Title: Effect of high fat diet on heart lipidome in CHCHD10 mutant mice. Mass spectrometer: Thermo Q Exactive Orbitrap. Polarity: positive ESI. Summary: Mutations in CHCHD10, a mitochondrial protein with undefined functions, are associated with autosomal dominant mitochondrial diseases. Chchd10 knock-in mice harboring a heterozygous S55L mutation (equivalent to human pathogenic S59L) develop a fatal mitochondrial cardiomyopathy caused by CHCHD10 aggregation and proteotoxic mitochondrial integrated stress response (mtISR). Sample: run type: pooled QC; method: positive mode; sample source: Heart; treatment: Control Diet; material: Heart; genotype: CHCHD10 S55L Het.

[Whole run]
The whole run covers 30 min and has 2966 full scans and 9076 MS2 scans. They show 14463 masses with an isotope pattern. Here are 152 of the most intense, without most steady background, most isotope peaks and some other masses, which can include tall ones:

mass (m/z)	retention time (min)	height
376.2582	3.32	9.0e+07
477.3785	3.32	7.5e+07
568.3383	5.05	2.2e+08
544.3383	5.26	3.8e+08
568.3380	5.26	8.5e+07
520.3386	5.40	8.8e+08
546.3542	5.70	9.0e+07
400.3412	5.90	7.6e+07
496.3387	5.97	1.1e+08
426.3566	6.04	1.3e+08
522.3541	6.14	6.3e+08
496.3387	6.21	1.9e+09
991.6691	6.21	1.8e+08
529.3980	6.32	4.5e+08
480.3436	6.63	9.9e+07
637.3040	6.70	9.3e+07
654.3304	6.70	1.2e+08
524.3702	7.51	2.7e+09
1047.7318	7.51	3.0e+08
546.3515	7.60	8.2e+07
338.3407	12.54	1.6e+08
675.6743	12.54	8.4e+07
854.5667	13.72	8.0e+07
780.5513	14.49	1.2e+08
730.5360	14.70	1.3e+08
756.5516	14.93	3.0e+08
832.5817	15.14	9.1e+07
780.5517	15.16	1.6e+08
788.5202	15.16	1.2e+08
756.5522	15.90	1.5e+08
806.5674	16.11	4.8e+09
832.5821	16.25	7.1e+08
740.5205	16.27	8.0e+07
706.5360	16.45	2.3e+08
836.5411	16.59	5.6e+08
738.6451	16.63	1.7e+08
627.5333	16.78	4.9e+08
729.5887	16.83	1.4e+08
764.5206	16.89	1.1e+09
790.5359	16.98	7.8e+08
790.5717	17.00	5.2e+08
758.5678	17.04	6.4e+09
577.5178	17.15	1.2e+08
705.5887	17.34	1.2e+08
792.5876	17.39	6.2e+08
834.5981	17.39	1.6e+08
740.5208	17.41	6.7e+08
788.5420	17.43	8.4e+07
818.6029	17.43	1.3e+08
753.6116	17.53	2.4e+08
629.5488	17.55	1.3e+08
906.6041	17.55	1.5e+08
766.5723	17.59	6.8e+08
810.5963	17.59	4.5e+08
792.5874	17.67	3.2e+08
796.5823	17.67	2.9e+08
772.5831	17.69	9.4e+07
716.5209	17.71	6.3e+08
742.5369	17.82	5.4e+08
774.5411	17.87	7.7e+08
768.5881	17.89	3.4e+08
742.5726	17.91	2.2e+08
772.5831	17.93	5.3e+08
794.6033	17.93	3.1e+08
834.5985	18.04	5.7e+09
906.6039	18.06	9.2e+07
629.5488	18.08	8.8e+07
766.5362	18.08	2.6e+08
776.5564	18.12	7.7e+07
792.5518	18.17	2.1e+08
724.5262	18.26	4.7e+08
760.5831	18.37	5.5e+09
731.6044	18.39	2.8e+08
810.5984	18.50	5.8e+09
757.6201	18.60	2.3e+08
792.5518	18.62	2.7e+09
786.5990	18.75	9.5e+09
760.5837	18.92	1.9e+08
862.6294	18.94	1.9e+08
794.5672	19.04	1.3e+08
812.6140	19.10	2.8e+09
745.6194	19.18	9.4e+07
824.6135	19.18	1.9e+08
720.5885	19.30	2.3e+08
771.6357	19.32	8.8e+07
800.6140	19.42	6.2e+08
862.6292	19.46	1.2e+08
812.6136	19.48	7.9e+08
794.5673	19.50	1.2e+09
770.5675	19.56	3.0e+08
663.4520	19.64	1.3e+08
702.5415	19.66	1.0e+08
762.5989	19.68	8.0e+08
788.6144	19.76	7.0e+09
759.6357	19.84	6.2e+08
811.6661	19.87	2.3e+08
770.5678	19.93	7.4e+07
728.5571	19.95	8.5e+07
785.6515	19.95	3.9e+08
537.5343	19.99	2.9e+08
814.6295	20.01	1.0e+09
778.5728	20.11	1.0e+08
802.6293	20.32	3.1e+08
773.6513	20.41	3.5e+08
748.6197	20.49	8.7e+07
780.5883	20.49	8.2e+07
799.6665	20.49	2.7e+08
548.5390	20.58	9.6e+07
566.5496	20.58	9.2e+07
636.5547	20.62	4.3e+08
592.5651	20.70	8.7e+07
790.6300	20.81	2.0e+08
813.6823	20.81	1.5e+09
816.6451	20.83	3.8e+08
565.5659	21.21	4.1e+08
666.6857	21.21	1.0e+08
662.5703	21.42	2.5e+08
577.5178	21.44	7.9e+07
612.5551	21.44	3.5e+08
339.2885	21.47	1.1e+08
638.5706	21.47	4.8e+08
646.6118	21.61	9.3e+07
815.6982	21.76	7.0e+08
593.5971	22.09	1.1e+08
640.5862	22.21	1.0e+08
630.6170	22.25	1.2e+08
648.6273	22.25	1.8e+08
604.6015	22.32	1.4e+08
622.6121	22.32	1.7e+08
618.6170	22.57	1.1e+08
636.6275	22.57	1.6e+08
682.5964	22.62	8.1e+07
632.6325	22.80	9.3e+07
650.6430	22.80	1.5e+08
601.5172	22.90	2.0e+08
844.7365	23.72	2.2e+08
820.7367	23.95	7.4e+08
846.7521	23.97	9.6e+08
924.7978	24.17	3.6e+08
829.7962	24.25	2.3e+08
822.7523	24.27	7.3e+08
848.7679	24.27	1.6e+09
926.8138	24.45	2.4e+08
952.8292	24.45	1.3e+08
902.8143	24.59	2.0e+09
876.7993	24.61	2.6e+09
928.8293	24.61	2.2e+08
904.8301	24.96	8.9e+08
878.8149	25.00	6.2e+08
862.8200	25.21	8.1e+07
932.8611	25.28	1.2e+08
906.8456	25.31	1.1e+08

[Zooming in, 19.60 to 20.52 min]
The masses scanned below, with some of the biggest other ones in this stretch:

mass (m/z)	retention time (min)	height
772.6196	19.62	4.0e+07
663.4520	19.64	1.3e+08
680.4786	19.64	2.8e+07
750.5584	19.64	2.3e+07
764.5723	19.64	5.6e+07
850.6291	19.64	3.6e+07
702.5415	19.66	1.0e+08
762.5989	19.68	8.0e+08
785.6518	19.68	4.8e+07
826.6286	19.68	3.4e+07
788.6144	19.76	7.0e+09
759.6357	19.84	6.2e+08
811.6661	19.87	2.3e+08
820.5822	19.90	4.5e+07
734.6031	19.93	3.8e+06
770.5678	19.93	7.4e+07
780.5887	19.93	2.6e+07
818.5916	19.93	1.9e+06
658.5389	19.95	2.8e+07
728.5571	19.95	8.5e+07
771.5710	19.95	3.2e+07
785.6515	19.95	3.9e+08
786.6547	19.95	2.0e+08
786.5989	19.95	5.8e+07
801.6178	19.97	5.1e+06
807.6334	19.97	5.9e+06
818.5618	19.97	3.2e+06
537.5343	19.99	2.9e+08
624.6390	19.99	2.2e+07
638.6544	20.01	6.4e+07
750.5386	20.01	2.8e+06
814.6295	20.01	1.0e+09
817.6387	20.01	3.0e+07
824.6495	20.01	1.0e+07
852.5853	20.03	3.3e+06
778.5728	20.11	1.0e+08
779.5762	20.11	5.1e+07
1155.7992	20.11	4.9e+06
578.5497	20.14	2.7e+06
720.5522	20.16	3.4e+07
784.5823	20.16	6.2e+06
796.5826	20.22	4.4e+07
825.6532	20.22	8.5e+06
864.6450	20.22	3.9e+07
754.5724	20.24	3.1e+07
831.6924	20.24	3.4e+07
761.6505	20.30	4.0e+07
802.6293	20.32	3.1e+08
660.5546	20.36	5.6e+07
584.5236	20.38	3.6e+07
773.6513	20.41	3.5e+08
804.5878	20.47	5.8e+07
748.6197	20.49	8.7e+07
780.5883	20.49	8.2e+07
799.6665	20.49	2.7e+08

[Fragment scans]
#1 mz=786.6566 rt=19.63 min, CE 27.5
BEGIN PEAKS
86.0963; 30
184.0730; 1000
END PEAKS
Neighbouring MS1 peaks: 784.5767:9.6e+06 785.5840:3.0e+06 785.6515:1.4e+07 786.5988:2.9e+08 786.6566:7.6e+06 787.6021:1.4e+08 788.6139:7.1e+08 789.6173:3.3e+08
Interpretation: Likely the lipid SM 40:2;O2 (C45H89N2O6P, [M+H]+). The selected precursor is its M+1 isotope peak. The spectrum may be mixed.

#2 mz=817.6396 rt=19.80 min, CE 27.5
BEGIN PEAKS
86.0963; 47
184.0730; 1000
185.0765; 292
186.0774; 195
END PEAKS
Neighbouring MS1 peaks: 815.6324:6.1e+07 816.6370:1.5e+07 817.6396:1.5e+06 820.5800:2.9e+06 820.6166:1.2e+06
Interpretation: Ion formula probably C45H90N2O8P+.
Fragment ions:
86.0963 C5H12N+

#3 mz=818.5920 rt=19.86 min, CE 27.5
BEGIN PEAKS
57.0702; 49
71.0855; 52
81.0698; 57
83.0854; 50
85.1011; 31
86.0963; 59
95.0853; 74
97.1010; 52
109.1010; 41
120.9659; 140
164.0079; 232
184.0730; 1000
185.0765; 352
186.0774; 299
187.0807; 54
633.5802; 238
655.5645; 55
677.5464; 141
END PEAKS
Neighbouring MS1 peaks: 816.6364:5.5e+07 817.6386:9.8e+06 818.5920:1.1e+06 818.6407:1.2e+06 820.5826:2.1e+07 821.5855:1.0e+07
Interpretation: Ion formula probably C44H85NO10P+. The spectrum may be mixed.
Fragment ions:
57.0702 C4H9+
71.0855 C5H11+
81.0698 C6H9+
83.0854 C6H11+
86.0963 C5H12N+
95.0853 C7H11+
97.1010 C7H13+
109.1010 C8H13+
633.5802 C41H77O4+
655.5645 C43H75O4+
677.5464 C38H78O7P+

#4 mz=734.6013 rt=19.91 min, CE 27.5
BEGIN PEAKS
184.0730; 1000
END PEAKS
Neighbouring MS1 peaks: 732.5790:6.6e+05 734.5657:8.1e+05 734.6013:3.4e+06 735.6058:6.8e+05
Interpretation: Ion C41H85NO7P+, likely [M+H]+ of C41H84NO7P; structure open. Class: Glycerophospholipids.

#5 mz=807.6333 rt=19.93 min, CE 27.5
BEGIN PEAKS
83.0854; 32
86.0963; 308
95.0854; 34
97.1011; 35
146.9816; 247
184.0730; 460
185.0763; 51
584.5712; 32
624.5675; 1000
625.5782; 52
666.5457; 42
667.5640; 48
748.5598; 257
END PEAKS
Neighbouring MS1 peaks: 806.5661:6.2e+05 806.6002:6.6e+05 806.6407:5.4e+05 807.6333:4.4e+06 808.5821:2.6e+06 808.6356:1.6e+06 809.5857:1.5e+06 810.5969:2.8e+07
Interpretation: Tentatively the lipid SM 40:2;O2 (C45H89N2O6P, [M+Na]+).
Fragment ions:
86.0963 C5H12N+
146.9816 C2H5NaO4P+
624.5675 C40H75NNaO2+
748.5598 C42H80NNaO6P+

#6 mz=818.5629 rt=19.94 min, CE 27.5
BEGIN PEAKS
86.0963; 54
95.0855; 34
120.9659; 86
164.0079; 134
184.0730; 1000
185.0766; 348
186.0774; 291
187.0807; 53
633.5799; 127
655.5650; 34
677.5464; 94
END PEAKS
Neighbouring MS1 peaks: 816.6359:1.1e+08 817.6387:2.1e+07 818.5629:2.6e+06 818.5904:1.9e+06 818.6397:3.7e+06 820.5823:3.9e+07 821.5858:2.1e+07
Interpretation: The ion is C45H82NNaO8P+. Class: Glycerophospholipids. This ion alone may not settle the call.
Fragment ions:
86.0963 C5H12N+
164.0079 C2H8NNaO4P+
677.5464 C43H74NaO4+

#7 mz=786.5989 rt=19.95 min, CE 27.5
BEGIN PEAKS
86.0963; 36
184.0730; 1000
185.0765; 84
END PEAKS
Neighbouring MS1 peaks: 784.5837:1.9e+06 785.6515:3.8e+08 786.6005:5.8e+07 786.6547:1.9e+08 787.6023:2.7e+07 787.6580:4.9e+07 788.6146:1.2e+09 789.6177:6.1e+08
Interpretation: The ion is C44H85NO8P+.

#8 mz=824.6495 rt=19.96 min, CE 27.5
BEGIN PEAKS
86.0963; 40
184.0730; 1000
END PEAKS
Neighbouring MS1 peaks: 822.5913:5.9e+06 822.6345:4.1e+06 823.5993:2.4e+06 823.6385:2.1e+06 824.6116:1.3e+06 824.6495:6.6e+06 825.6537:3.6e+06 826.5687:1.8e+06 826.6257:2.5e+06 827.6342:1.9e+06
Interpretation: Level 3: PC O-40:4 | C48H90NO7P | [M+H]+. Sum composition; the individual chains are not resolved.

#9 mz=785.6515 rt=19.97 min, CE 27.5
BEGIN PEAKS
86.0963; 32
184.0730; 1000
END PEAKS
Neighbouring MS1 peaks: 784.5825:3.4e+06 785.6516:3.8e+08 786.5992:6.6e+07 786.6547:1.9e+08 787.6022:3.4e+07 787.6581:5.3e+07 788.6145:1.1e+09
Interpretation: Comes out with scan 5, and together they fit one molecule, C45H89N2O6P, as [M+Na]+ there and [M+H]+ here. Fragments are those of a sphingomyelin. Mass fits SM 40:2;O2, C45H89N2O6P, as [M+H]+. Sum composition; the individual chains are not resolved.

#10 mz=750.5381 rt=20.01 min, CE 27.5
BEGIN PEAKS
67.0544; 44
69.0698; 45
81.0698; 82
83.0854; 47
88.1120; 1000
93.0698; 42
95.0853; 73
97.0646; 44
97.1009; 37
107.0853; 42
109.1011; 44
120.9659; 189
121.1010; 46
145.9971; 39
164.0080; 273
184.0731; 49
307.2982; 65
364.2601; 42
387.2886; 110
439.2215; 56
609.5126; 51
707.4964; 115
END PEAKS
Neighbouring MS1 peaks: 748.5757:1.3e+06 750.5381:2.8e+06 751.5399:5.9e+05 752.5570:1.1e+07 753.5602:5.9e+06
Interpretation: Ion C41H78NNaO7P+, likely [M+Na]+ of C41H78NO7P; structure open. Class: Glycerophospholipids.
Fragment ions:
67.0544 C5H7+
69.0698 C5H9+
81.0698 C6H9+
83.0854 C6H11+
88.1120 C5H14N+
93.0698 C7H9+
95.0853 C7H11+
97.0646 C6H9O+
107.0853 C8H11+
109.1011 C8H13+
121.1010 C9H13+
164.0080 C2H8NNaO4P+
307.2982 C21H39O+
387.2886 C25H39O3+
439.2215 C21H37NaO6P+
707.4964 C39H73NaO7P+

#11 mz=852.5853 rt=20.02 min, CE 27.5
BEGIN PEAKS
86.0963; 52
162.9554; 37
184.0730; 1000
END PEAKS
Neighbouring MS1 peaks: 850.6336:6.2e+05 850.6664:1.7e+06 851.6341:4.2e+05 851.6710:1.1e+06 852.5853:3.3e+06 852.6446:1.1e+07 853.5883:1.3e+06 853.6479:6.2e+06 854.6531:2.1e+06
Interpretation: Likely the lipid PC 38:2 (C46H88NO8P, [M+K]+). This ion alone may not settle the call. The spectrum may be mixed.
Fragment ions:
86.0963 C5H12N+

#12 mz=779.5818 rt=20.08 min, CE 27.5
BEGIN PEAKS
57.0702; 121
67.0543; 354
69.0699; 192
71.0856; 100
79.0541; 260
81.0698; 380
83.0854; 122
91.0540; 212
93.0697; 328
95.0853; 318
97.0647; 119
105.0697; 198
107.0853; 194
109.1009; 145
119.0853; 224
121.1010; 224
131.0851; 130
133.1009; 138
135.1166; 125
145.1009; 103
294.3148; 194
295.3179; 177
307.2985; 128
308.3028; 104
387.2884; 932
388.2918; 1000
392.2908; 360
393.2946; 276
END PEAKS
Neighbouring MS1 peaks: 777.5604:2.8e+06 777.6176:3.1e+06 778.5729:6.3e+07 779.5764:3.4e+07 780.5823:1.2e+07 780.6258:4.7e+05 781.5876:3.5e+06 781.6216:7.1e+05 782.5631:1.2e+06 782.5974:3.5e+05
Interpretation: Low-mass fragments fit 145.1009 C11H13+, 135.1166 C10H15+, 133.1009 C10H13+, 131.0851 C10H11+, 121.1010 C9H13+, 119.0853 C9H11+, 109.1009 C8H13+, 107.0853 C8H11+, 105.0697 C8H9+, 97.0647 C6H9O+, 95.0853 C7H11+, 93.0697 C7H9+, 91.0540 C7H7+, 83.0854 C6H11+, 81.0698 C6H9+, 79.0541 C6H7+, 71.0856 C5H11+, 69.0699 C5H9+, 67.0543 C5H7+, 57.0702 C4H9+. Possible markers: 91.0540 (benzyl or tropylium). Formula: undetermined. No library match.

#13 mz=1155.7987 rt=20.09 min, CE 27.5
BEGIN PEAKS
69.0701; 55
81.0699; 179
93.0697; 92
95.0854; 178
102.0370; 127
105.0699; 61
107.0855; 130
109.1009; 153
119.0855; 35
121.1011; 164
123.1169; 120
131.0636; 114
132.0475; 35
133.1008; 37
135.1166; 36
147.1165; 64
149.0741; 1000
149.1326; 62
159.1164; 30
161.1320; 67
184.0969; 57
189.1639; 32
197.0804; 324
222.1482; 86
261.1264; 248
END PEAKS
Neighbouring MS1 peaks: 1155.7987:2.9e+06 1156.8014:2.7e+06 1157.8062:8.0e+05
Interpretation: Low-mass fragments fit 161.1320 C12H17+, 149.1326 C11H17+, 147.1165 C11H15+, 123.1169 C9H15+, 121.1011 C9H13+, 109.1009 C8H13+, 107.0855 C8H11+, 105.0699 C8H9+, 95.0854 C7H11+, 93.0697 C7H9+, 81.0699 C6H9+, 69.0701 C5H9+. Formula: undetermined. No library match.

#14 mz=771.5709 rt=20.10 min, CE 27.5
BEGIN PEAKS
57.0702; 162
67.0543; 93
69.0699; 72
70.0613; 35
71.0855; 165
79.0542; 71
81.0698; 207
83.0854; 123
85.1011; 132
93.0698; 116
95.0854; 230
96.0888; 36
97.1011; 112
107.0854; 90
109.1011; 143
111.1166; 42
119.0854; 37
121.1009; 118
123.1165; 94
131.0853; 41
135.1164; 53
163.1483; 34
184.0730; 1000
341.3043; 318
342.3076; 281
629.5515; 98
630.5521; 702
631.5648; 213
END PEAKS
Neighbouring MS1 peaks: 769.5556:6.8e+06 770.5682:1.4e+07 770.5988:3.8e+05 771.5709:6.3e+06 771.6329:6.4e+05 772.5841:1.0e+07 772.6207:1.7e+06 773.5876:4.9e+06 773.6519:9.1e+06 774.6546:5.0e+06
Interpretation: The ion is C43H81NO8P+. Class: Glycerophospholipids. The selected precursor is its M+1 isotope peak.

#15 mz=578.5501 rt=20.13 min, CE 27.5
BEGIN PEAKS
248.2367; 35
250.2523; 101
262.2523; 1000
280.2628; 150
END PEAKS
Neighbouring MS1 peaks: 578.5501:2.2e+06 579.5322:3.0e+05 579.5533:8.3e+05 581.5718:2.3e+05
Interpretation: Likely the lipid Cer 37:2;O2 (C37H71NO3, [M+H]+).
Fragment ions:
250.2523 C17H32N+
262.2523 C18H32N+
280.2628 C18H34NO+

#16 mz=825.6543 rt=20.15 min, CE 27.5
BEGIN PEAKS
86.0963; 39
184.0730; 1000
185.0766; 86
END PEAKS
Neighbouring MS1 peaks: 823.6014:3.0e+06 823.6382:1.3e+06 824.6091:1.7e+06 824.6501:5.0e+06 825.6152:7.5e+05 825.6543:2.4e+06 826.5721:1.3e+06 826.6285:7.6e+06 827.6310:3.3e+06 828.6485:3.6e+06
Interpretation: Likely the lipid PC O-40:4 (C48H90NO7P, [M+H]+). The selected precursor is its M+1 isotope peak.

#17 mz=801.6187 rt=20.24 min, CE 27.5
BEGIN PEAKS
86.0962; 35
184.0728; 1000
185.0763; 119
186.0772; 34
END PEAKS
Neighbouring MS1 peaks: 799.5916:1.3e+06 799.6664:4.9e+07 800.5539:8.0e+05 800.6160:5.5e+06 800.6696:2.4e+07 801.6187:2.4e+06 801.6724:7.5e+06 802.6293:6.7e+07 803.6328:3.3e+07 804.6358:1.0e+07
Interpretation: Ion formula probably C45H87NO8P+. The spectrum may be mixed.

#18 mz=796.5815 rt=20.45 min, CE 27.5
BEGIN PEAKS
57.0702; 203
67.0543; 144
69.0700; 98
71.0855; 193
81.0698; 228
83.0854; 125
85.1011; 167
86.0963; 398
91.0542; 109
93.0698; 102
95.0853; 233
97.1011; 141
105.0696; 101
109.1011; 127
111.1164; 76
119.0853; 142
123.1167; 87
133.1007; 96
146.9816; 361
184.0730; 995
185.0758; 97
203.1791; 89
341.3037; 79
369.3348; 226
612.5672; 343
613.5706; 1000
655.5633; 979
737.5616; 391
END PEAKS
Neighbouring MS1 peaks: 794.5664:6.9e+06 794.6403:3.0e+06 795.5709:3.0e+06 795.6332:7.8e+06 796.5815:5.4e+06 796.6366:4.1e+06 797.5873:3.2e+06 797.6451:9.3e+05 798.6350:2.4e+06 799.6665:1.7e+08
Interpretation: The ion is C45H83NO8P+. Class: Glycerophospholipids.
Fragment ions:
57.0702 C4H9+
67.0543 C5H7+
69.0700 C5H9+
71.0855 C5H11+
81.0698 C6H9+
83.0854 C6H11+
85.1011 C6H13+
86.0963 C5H12N+
91.0542 C7H7+
93.0698 C7H9+
95.0853 C7H11+
97.1011 C7H13+
105.0696 C8H9+
109.1011 C8H13+
111.1164 C8H15+
119.0853 C9H11+
123.1167 C9H15+
133.1007 C10H13+
203.1791 C15H23+
341.3037 C21H41O3+
369.3348 C23H45O3+
655.5633 C43H75O4+

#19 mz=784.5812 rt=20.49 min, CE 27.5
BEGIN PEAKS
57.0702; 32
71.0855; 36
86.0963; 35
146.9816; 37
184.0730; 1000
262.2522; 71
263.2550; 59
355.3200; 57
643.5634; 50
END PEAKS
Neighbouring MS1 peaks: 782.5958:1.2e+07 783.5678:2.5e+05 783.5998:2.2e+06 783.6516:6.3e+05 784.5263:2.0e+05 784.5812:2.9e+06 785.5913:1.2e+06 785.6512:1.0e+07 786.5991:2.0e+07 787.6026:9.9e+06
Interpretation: The ion is C42H84NNaO8P+. Class: Glycerophospholipids. This ion alone may not settle the call.
Fragment ions:
262.2522 C18H32N+
355.3200 C22H43O3+
643.5634 C40H76NaO4+

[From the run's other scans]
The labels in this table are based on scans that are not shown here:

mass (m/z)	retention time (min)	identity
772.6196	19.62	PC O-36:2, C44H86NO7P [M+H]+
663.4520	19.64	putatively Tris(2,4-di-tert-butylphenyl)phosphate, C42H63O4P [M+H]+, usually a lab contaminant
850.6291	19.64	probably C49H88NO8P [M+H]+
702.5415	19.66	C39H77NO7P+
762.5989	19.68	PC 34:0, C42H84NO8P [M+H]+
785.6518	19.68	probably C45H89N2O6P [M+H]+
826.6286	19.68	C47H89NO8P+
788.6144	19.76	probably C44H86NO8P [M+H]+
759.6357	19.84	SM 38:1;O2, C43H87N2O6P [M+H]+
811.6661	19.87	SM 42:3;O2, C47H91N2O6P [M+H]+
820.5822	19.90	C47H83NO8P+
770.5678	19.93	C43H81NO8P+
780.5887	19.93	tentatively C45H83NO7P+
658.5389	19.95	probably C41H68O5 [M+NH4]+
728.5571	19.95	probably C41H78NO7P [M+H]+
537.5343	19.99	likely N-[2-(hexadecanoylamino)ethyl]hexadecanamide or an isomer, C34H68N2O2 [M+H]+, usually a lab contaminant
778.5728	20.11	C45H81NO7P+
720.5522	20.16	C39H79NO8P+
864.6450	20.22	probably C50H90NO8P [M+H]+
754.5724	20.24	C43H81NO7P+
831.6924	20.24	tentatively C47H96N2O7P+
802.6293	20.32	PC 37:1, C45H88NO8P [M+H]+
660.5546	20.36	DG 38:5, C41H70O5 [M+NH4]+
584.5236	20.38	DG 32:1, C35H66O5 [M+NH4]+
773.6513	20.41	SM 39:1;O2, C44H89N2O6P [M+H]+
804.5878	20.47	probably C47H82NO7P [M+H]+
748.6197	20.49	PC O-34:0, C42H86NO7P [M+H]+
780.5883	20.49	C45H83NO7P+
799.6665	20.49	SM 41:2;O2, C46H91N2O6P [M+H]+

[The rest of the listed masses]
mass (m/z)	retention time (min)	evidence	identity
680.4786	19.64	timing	probably [M+NH4]+ of the molecule that gives 663.4520 (putatively Tris(2,4-di-tert-butylphenyl)phosphate), usually a lab contaminant
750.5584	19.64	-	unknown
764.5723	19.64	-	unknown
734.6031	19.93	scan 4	probably C41H84NO7P [M+H]+
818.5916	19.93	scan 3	tentatively C44H85NO10P+ (the spectrum may be mixed)
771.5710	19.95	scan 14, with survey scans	probably an isotope peak of 770.5678
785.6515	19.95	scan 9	SM 40:2;O2, C45H89N2O6P [M+H]+
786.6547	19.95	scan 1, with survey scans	probably an isotope peak of 785.6515
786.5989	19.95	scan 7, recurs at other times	C44H85NO8P+ (perhaps background, or a peak's tail)
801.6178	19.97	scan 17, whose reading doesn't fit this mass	unknown
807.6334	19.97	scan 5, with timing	probably [M+Na]+ of the molecule that gives 785.6515 (SM 40:2;O2)
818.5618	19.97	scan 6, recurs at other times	probably C45H82NNaO8P+ (perhaps background, or a peak's tail)
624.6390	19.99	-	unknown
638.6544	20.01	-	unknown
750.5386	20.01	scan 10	probably C41H78NO7P [M+Na]+
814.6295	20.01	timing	probably [M+H]+ of the molecule that gives 852.5853 (likely PC 38:2)
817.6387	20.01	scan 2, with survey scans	probably an isotope peak of 814.6295, and not the ion that its scan alone suggests
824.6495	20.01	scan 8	PC O-40:4, C48H90NO7P [M+H]+
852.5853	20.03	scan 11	likely PC 38:2, C46H88NO8P [M+K]+ (the spectrum may be mixed)
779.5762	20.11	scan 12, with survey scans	probably an isotope peak of 778.5728
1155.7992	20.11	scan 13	unknown
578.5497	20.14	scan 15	likely Cer 37:2;O2, C37H71NO3 [M+H]+
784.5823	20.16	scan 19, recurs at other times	probably C42H84NNaO8P+ (perhaps background, or a peak's tail)
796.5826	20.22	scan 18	C45H83NO8P+
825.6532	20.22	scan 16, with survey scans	probably an isotope peak of 824.6495
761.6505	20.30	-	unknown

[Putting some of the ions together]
- At 19.64 min, 2 masses probably come from one molecule, putatively Tris(2,4-di-tert-butylphenyl)phosphate (C42H63O4P), usually a lab contaminant: 663.4520 [M+H]+ and 680.4786 [M+NH4]+.
- At 19.95 min, 2 masses probably come from one molecule, SM 40:2;O2 (C45H89N2O6P): 785.6515 [M+H]+ and 807.6334 [M+Na]+.
- At 20.03 min, 2 masses probably come from one molecule, likely PC 38:2 (C46H88NO8P): 852.5853 [M+K]+ and 814.6295 [M+H]+.